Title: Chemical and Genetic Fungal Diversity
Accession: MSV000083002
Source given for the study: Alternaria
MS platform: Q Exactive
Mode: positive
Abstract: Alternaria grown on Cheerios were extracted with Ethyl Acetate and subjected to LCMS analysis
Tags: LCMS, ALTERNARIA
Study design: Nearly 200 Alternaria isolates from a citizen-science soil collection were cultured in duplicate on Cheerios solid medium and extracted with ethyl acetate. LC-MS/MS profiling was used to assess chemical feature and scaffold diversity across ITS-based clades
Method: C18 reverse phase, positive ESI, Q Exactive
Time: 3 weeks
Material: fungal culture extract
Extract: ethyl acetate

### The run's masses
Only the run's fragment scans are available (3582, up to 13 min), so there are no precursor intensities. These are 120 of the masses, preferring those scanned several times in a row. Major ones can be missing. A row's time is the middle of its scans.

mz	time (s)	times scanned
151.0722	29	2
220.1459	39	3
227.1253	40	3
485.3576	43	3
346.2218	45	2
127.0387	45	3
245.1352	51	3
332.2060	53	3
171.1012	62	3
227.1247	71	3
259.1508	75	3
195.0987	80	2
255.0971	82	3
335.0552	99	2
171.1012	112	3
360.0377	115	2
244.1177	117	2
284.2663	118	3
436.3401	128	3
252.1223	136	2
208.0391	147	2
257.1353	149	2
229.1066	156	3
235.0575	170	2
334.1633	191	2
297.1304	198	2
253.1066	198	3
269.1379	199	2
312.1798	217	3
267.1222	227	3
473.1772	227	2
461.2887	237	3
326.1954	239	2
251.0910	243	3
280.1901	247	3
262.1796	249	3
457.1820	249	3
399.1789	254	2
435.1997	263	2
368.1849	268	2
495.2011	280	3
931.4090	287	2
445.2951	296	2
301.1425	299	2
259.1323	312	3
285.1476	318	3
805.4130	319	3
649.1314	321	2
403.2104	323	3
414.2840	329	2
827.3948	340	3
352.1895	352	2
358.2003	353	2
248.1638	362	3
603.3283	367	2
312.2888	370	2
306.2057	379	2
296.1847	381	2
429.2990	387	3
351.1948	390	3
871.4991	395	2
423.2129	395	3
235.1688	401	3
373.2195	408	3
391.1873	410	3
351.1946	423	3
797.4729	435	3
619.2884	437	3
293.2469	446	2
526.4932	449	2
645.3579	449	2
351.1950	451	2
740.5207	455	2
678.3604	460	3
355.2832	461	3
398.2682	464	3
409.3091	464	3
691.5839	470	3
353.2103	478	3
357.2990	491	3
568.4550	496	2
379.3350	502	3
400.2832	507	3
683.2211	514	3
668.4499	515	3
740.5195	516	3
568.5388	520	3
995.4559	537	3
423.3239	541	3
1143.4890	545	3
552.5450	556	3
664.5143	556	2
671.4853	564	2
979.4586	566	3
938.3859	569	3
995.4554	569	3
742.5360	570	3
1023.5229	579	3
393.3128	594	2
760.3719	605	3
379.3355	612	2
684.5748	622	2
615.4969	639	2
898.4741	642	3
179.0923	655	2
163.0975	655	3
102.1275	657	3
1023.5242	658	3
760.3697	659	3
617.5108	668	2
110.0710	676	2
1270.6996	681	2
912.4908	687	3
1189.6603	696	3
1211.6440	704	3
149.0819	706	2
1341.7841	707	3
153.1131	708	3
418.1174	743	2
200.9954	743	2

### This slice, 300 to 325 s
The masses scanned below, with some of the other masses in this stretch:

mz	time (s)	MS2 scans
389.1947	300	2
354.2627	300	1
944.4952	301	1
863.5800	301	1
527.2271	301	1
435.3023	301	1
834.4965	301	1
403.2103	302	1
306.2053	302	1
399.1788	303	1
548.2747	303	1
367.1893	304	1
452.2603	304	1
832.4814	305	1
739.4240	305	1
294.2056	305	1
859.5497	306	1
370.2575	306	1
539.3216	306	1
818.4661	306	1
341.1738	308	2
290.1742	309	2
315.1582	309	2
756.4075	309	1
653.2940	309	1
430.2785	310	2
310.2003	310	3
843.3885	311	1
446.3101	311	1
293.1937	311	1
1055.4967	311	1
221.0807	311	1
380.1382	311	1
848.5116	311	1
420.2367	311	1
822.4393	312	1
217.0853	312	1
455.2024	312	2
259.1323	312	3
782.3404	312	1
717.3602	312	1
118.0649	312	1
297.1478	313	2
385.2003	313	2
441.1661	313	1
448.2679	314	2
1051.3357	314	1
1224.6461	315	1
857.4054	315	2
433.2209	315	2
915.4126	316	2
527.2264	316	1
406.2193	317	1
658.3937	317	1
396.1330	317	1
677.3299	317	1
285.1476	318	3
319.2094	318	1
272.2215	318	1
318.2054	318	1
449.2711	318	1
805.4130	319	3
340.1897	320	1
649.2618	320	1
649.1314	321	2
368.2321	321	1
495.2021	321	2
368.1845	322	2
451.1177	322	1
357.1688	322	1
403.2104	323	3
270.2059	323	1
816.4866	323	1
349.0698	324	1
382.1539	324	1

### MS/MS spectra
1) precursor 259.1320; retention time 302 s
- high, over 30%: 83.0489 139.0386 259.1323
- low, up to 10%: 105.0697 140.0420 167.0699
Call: The ion is C16H19O3+. Estimated probability 1.00.
Peaks: m/z 83.0489 C5H7O+; m/z 105.0697 C8H9+; m/z 139.0386 C7H7O3+; m/z 167.0699 C9H11O3+ (C7H8 lost); m/z 259.1323 precursor

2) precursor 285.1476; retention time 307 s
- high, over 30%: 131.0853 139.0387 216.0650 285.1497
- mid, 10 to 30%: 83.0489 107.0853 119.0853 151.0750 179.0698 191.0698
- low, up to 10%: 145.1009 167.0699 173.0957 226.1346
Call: By mass alone: 145.1009 C11H13+, 139.0387 C7H7O3+, 131.0853 C10H11+, 119.0853 C9H11+, 107.0853 C8H11+, 83.0489 C5H7O+.

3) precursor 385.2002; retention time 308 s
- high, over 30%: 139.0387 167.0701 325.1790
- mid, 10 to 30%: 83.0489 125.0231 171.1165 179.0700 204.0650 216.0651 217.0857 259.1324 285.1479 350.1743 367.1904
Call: The ion is C23H29O5+. Estimated probability 1.00.
Peaks: m/z 83.0489 C5H7O+; m/z 125.0231 C6H5O3+; m/z 139.0387 C7H7O3+; m/z 167.0701 C9H11O3+; m/z 171.1165 C13H15+; m/z 179.0700 C10H11O3+; m/z 217.0857 C13H13O3+; m/z 259.1324 C16H19O3+; m/z 285.1479 C18H21O3+; m/z 325.1790 C21H25O3+ (C2H4O2 lost); m/z 367.1904 C23H27O4+ (H2O lost)

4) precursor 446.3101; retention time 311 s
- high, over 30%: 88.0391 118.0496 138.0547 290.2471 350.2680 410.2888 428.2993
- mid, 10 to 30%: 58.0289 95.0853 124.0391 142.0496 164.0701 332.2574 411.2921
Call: Ion C23H44NO7+, likely [M+H]+ of C23H43NO7; structure open. Estimated probability 0.93.
Peaks: m/z 58.0289 C2H4NO+; m/z 88.0391 C3H6NO2+; m/z 95.0853 C7H11+; m/z 118.0496 C4H8NO3+; m/z 124.0391 C6H6NO2+; m/z 138.0547 C7H8NO2+; m/z 142.0496 C6H8NO3+; m/z 164.0701 C9H10NO2+; m/z 332.2574 C21H34NO2+; m/z 350.2680 C21H36NO3+; m/z 410.2888 C23H40NO5+ (2 H2O lost); m/z 428.2993 C23H42NO6+ (H2O lost)

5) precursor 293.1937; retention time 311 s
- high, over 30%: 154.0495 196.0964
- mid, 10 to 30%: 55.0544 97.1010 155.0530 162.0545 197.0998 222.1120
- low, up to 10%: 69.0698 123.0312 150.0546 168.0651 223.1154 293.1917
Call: By mass alone: 97.1010 C7H13+, 69.0698 C5H9+, 55.0544 C4H7+.

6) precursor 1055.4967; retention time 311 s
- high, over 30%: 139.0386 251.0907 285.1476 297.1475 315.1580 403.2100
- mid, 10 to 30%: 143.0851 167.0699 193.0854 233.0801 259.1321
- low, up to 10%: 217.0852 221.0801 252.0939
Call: By mass alone: 143.0851 C11H11+, 139.0386 C7H7O3+.

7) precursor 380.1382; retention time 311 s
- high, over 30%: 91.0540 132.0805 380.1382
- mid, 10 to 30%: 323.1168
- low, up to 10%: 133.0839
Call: Likely Benzomalvin B, CN1C(=O)c2ccccc2-n2c(nc3ccccc3c2=O)C1=Cc1ccccc1 (C24H17N3O2, [M+H]+). Estimated probability 0.73. Likely class: Pyrimidodiazepines.
Peaks: m/z 91.0540 C7H7+ benzyl/tropylium; m/z 132.0805 C9H10N+; m/z 323.1168 C22H15N2O+ (C2H3NO lost); m/z 380.1382 precursor
Ranked candidates for C24H17N3O2 [M+H]+: Benzomalvin B, CN1C(=O)c2ccccc2-n2c(nc3ccccc3c2=O)C1=Cc1ccccc1 (73%); other (27%)

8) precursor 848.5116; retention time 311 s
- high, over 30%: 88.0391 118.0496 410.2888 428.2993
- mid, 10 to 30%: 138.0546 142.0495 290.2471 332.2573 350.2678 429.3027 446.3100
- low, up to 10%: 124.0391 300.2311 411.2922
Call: By mass alone: 142.0495 C6H8NO3+, 138.0546 C7H8NO2+, 124.0391 C6H6NO2+, 118.0496 C4H8NO3+, 88.0391 C3H6NO2+.

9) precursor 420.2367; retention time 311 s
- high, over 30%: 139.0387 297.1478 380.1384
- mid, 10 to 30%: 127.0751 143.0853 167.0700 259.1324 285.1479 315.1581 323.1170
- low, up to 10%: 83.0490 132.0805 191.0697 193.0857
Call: The ion is C23H34NO6+.

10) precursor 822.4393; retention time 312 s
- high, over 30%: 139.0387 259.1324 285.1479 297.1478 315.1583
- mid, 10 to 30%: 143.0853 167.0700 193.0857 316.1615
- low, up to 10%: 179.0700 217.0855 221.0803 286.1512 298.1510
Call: Tentatively Citreoviridin, COc1cc(=O)oc(C=CC=CC=CC(C)=CC2(C)OC(C)C(C)(O)C2O)c1C or a related isomer (C23H30O6, [2M+NH4]+). This ion alone may not settle the call. Estimated probability 0.61.
Peaks: m/z 139.0387 C7H7O3+; m/z 143.0853 C11H11+; m/z 167.0700 C9H11O3+; m/z 179.0700 C10H11O3+; m/z 193.0857 C11H13O3+; m/z 217.0855 C13H13O3+; m/z 221.0803 C12H13O4+; m/z 259.1324 C16H19O3+; m/z 285.1479 C18H21O3+; m/z 297.1478 C19H21O3+; m/z 315.1583 C19H23O4+

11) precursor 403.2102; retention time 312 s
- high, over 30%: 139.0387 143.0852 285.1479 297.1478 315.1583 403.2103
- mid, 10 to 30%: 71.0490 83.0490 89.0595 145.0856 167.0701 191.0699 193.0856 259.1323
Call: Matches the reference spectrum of Citreoviridin. Formula C23H30O6, ion [M+H]+, structure COc1cc(=O)oc(C=CC=CC=CC(C)=CC2(C)OC(C)C(C)(O)C2O)c1C. Could also be Citreoviridin 1b (COc1cc(C=CC=CC=CC(C)=CC2(C)OC(C)C(C)(O)C2O)oc(=O)c1C).
Peaks: m/z 71.0490 C4H7O+; m/z 83.0490 C5H7O+; m/z 139.0387 C7H7O3+; m/z 143.0852 C11H11+; m/z 145.0856 C7H13O3+; m/z 167.0701 C9H11O3+; m/z 191.0699 C11H11O3+; m/z 193.0856 C11H13O3+; m/z 259.1323 C16H19O3+; m/z 285.1479 C18H21O3+; m/z 297.1478 C19H21O3+; m/z 315.1583 C19H23O4+ (C4H8O2 lost); m/z 403.2103 precursor

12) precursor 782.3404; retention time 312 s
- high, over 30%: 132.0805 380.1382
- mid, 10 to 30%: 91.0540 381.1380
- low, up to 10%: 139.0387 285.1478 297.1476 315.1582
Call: By mass alone: 139.0387 C7H7O3+, 132.0805 C9H10N+, 91.0540 C7H7+. Often a marker: 91.0540 (benzyl or tropylium); isomers are possible.

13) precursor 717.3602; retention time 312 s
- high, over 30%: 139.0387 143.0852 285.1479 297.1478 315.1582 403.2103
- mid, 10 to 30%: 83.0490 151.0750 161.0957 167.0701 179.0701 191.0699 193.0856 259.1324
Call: By mass alone: 143.0852 C11H11+, 139.0387 C7H7O3+, 83.0490 C5H7O+. Ranked ion formulas (unconfirmed): C42H53O10+, score 0.23.

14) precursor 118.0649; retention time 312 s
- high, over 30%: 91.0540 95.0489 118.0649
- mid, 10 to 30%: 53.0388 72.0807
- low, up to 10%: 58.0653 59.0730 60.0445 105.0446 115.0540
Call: The ion is C8H8N+.

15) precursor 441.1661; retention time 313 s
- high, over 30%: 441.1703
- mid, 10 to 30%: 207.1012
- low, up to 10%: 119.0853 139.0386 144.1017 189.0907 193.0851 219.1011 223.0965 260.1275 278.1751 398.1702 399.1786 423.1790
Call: By mass alone: 144.1017 C7H14NO2+, 139.0386 C7H7O3+, 119.0853 C9H11+.

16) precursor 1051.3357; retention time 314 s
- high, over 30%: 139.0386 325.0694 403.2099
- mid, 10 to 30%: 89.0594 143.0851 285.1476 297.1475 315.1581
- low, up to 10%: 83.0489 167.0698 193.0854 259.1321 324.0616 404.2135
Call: By mass alone: 143.0851 C11H11+, 139.0386 C7H7O3+, 89.0594 C4H9O2+, 83.0489 C5H7O+.

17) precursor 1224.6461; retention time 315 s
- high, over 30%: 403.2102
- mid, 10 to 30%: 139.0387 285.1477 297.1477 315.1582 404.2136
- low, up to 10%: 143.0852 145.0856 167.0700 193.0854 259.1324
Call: By mass alone: 145.0856 C7H13O3+, 143.0852 C11H11+, 139.0387 C7H7O3+.

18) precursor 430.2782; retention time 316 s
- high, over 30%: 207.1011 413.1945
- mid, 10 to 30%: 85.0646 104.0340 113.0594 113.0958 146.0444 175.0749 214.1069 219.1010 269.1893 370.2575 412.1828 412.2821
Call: Ion C22H40NO7+, likely [M+H]+ of C22H39NO7; structure open. A better scan would help confirm this. Estimated probability 0.83.
Peaks: m/z 85.0646 C5H9O+; m/z 104.0340 C3H6NO3+; m/z 113.0594 C6H9O2+; m/z 113.0958 C7H13O+; m/z 146.0444 C5H8NO4+; m/z 175.0749 C11H11O2+; m/z 207.1011 C12H15O3+; m/z 214.1069 C10H16NO4+; m/z 219.1010 C13H15O3+; m/z 269.1893 C19H25O+; m/z 370.2575 C20H36NO5+ (C2H4O2 lost)
Ranked candidates for C22H39NO7 [M+H]+: CCCCCCC(=O)CCCCCCC=CC(OC(C)=O)C(O)C(O)C(N)C(=O)O (in silico) (9%); CCCCCCC(=O)CCCCCCC=CC(O)C(OC(C)=O)C(O)C(N)C(=O)O (in silico) (3%); other (88%)

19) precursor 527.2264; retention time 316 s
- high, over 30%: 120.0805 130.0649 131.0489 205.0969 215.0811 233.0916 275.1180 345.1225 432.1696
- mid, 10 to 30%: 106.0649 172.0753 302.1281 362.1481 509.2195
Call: Ion C30H31N4O5+, likely [M+H]+ of C30H30N4O5; structure open. Estimated probability 0.87.
Peaks: m/z 106.0649 C7H8N+; m/z 120.0805 C8H10N+; m/z 130.0649 C9H8N+; m/z 131.0489 C9H7O+; m/z 172.0753 C11H10NO+; m/z 205.0969 C11H13N2O2+; m/z 215.0811 C12H11N2O2+; m/z 233.0916 C12H13N2O3+; m/z 275.1180 C18H15N2O+; m/z 302.1281 C19H16N3O+; m/z 345.1225 C21H17N2O3+; m/z 362.1481 C21H20N3O3+; m/z 432.1696 C28H22N3O2+

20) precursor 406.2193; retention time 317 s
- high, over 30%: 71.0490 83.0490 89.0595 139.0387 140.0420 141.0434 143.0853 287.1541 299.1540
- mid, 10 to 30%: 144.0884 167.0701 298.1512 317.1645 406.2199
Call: Tentative composition C22H32NO6+. A better scan would help confirm this.

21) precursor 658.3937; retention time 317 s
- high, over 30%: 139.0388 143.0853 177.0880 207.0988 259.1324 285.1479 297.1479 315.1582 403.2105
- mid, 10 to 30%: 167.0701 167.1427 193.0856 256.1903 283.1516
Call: By mass alone: 167.1427 C11H19O+, 143.0853 C11H11+, 139.0388 C7H7O3+.

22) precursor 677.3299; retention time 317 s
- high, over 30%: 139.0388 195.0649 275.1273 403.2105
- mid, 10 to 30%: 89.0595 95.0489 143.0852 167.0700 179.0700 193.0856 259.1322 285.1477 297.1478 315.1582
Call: Ranked ion formulas (unconfirmed): C39H49O10+, score 0.60. If right, neutral C39H48O10, [M+H]+. Assuming C39H49O10+: fragment formulas: 403.2105 C23H31O6+, 315.1582 C19H23O4+, 297.1478 C19H21O3+, 285.1477 C18H21O3+, 275.1273 C16H19O4+, 259.1322 C16H19O3+, 195.0649 C10H11O4+, 193.0856 C11H13O3+, 179.0700 C10H11O3+, 167.0700 C9H11O3+, 143.0852 C11H11+, 139.0388 C7H7O3+, 95.0489 C6H7O+.

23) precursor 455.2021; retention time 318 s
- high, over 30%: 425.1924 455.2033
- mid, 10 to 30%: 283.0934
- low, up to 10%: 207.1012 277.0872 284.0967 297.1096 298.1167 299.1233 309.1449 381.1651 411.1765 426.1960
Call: Ion C24H32NaO7+, likely [M+Na]+ of C24H32O7; structure open. Estimated probability 0.98.
Peaks: m/z 207.1012 C12H15O3+; m/z 283.0934 C15H16NaO4+; m/z 297.1096 C16H18NaO4+; m/z 298.1167 C16H19NaO4+•; m/z 309.1449 C18H22NaO3+; m/z 381.1651 C21H26NaO5+ (C3H6O2 lost); m/z 411.1765 C22H28NaO6+ (C2H4O lost); m/z 425.1924 C23H30NaO6+ (CH2O lost); m/z 455.2033 precursor

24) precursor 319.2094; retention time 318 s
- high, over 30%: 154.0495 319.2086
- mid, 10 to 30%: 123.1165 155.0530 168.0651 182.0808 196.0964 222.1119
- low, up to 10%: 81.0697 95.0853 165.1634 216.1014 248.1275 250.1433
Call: Tentative composition C19H28NO3+. What was isolated is the M+1 isotope of that ion. Estimated probability 0.85.

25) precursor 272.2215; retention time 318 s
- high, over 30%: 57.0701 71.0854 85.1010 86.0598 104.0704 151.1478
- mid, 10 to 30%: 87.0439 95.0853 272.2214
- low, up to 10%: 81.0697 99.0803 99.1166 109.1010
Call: Ion C15H30NO3+, likely [M+H]+ of C15H29NO3; structure open. Estimated probability 0.94. Likely class: Carboxylic acids and derivatives.
Peaks: m/z 57.0701 C4H9+; m/z 71.0854 C5H11+; m/z 81.0697 C6H9+; m/z 85.1010 C6H13+; m/z 86.0598 C4H8NO+; m/z 87.0439 C4H7O2+; m/z 95.0853 C7H11+; m/z 99.0803 C6H11O+; m/z 99.1166 C7H15+; m/z 104.0704 C4H10NO2+; m/z 109.1010 C8H13+; m/z 151.1478 C11H19+; m/z 272.2214 precursor

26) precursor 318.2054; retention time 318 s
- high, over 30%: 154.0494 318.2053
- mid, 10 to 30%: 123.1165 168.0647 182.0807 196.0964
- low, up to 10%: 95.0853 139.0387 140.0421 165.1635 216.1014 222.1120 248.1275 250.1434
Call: The ion is C19H28NO3+. Estimated probability 1.00.
Peaks: m/z 95.0853 C7H11+; m/z 123.1165 C9H15+; m/z 139.0387 C7H7O3+; m/z 154.0494 C7H8NO3+; m/z 165.1635 C12H21+; m/z 168.0647 C8H10NO3+; m/z 182.0807 C9H12NO3+; m/z 196.0964 C10H14NO3+; m/z 216.1014 C13H14NO2+; m/z 222.1120 C12H16NO3+ (C7H12 lost); m/z 248.1275 C14H18NO3+ (C5H10 lost); m/z 250.1434 C14H20NO3+ (C5H8 lost); m/z 318.2053 precursor

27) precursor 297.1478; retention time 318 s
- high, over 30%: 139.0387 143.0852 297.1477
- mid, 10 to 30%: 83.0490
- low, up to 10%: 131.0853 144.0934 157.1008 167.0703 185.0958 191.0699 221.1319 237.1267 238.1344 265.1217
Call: The ion is C19H21O3+. Estimated probability 0.98.
Peaks: m/z 83.0490 C5H7O+; m/z 131.0853 C10H11+; m/z 139.0387 C7H7O3+; m/z 143.0852 C11H11+; m/z 144.0934 C11H12+•; m/z 157.1008 C12H13+; m/z 167.0703 C9H11O3+; m/z 185.0958 C13H13O+; m/z 191.0699 C11H11O3+; m/z 221.1319 C17H17+ (C2H4O3 lost); m/z 237.1267 C17H17O+ (C2H4O2 lost); m/z 238.1344 C17H18O+•; m/z 265.1217 C18H17O2+ (CH4O lost); m/z 297.1477 precursor

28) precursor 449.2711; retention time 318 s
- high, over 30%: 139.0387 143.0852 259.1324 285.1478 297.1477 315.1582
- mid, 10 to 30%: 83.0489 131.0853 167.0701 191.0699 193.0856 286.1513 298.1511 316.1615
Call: By mass alone: 143.0852 C11H11+, 139.0387 C7H7O3+, 131.0853 C10H11+, 83.0489 C5H7O+.

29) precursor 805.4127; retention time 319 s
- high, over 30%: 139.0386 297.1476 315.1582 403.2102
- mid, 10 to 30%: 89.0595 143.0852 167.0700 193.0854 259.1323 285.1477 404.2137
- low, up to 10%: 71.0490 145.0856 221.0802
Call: Elutes with scan 11, and together they fit one molecule, C23H30O6, as [M+H]+ there and [2M+H]+ here. So this ion is probably C46H61O12+.
Peaks: m/z 71.0490 C4H7O+; m/z 139.0386 C7H7O3+; m/z 143.0852 C11H11+; m/z 145.0856 C7H13O3+; m/z 167.0700 C9H11O3+; m/z 193.0854 C11H13O3+; m/z 221.0802 C12H13O4+; m/z 259.1323 C16H19O3+; m/z 285.1477 C18H21O3+; m/z 297.1476 C19H21O3+; m/z 315.1582 C19H23O4+; m/z 403.2102 C23H31O6+

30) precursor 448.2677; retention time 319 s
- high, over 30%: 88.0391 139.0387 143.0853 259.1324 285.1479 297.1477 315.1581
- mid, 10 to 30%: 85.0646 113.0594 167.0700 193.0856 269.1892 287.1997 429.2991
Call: Tentative composition C25H38NO6+. A better scan would help confirm this. Estimated probability 0.84.
Peaks: m/z 85.0646 C5H9O+; m/z 88.0391 C3H6NO2+; m/z 113.0594 C6H9O2+; m/z 139.0387 C7H7O3+; m/z 143.0853 C11H11+; m/z 167.0700 C9H11O3+; m/z 193.0856 C11H13O3+; m/z 259.1324 C16H19O3+; m/z 269.1892 C19H25O+; m/z 285.1479 C18H21O3+; m/z 287.1997 C19H27O2+; m/z 315.1581 C19H23O4+

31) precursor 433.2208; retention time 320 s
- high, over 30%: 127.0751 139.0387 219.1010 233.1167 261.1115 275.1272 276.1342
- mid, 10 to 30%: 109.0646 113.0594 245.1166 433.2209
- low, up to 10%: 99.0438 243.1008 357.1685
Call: Appears at about the same time as scan 23, and the two masses fit one molecule, C24H32O7, as [M+Na]+ there and [M+H]+ here. That would make the ion C24H33O7+.
Peaks: m/z 99.0438 C5H7O2+; m/z 109.0646 C7H9O+; m/z 113.0594 C6H9O2+; m/z 127.0751 C7H11O2+; m/z 139.0387 C7H7O3+; m/z 219.1010 C13H15O3+; m/z 233.1167 C14H17O3+; m/z 243.1008 C15H15O3+; m/z 245.1166 C15H17O3+; m/z 261.1115 C15H17O4+; m/z 275.1272 C16H19O4+; m/z 276.1342 C16H20O4+•; m/z 357.1685 C21H25O5+ (C3H8O2 lost); m/z 433.2209 precursor

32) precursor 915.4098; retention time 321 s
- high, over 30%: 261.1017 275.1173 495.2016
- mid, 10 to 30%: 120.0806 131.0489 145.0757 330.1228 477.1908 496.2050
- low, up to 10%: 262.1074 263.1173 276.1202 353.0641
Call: By mass alone: 145.0757 C9H9N2+, 120.0806 C8H10N+.

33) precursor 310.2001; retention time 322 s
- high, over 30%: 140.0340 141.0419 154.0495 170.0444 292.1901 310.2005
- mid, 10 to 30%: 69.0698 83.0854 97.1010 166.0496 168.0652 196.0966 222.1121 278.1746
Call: The ion is C17H28NO4+. Estimated probability 1.00.
Peaks: m/z 69.0698 C5H9+; m/z 83.0854 C6H11+; m/z 97.1010 C7H13+; m/z 140.0340 C6H6NO3+; m/z 141.0419 C6H7NO3+•; m/z 154.0495 C7H8NO3+; m/z 166.0496 C8H8NO3+; m/z 168.0652 C8H10NO3+; m/z 170.0444 C7H8NO4+; m/z 196.0966 C10H14NO3+; m/z 222.1121 C12H16NO3+ (C5H12O lost); m/z 278.1746 C16H24NO3+ (CH4O lost); m/z 292.1901 C17H26NO3+ (H2O lost); m/z 310.2005 precursor

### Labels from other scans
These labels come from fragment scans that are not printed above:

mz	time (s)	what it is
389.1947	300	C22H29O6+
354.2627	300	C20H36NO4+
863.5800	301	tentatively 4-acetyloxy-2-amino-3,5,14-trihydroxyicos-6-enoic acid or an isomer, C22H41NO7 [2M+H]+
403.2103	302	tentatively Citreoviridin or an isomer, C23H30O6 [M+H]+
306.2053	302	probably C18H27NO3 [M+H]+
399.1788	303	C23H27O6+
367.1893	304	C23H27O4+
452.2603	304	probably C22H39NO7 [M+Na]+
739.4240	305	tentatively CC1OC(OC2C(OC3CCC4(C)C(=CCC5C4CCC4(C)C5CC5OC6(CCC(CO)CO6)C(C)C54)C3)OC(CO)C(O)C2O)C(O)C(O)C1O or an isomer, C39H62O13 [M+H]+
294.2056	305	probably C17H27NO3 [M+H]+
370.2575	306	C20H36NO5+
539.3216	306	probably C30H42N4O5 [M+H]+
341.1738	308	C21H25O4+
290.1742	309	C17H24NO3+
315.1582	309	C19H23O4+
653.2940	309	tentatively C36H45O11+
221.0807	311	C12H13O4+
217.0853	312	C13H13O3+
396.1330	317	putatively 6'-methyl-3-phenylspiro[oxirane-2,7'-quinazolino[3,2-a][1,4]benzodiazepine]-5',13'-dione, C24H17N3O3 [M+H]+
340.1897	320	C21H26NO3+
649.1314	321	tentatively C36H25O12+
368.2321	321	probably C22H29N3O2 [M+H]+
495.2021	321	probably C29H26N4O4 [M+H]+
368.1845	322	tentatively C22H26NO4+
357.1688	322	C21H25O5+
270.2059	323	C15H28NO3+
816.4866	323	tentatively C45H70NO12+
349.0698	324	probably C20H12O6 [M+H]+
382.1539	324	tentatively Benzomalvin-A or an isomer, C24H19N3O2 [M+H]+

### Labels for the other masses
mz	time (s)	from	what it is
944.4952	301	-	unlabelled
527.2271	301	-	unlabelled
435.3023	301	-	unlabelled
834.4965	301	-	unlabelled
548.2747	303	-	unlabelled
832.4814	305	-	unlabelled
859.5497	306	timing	probably [2M+H]+ of the molecule that gives 430.2785 (C22H39NO7)
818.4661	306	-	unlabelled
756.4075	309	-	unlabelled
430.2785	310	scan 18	probably C22H39NO7 [M+H]+
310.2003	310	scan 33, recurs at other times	C17H28NO4+ (perhaps background, or a peak's tail)
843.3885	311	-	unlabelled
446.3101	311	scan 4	probably C23H43NO7 [M+H]+
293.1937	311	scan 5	unlabelled
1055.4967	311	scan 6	unlabelled
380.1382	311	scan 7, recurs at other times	likely Benzomalvin B, C24H17N3O2 [M+H]+ (perhaps background, or a peak's tail)
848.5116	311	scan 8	unlabelled
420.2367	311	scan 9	probably C23H34NO6+
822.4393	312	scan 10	tentatively Citreoviridin or an isomer, C23H30O6 [2M+NH4]+
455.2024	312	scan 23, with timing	probably [M+Na]+ of the molecule that gives 433.2209 (C24H32O7)
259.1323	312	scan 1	C16H19O3+
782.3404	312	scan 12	unlabelled
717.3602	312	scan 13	unlabelled
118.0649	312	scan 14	probably C8H8N+
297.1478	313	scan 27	C19H21O3+
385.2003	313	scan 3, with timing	probably [M+H-H2O]+ of the molecule that gives 822.4393 (tentatively Citreoviridin or an isomer)
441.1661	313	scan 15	unlabelled
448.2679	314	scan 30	tentatively C25H38NO6+
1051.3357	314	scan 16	unlabelled
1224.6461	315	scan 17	unlabelled
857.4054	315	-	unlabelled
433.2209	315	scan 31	probably C24H32O7 [M+H]+
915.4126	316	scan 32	unlabelled
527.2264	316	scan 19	probably C30H30N4O5 [M+H]+
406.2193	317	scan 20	tentatively C22H32NO6+
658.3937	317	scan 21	unlabelled
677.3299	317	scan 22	unlabelled
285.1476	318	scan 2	unlabelled
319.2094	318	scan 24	perhaps an isotope peak of C19H28NO3+
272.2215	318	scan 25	probably C15H29NO3 [M+H]+
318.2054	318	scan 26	C19H28NO3+
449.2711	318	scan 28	unlabelled
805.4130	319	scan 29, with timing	probably [2M+H]+ of the molecule that gives 403.2104 (putatively Citreoviridin or an isomer)
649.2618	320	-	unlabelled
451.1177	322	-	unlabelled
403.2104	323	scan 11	putatively Citreoviridin or an isomer, C23H30O6 [M+H]+

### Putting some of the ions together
- At 310 s, 2 masses probably come from one molecule, C22H39NO7: 430.2785 [M+H]+ and 859.5497 [2M+H]+.
- At 312 s, 2 masses probably come from one molecule, tentatively Citreoviridin or an isomer (C23H30O6): 822.4393 [2M+NH4]+ and 385.2003 [M+H-H2O]+.
- At 315 s, 2 masses probably come from one molecule, C24H32O7: 433.2209 [M+H]+ and 455.2024 [M+Na]+.
- At 323 s, 2 masses probably come from one molecule, putatively Citreoviridin or an isomer (C23H30O6): 403.2104 [M+H]+ and 805.4130 [2M+H]+.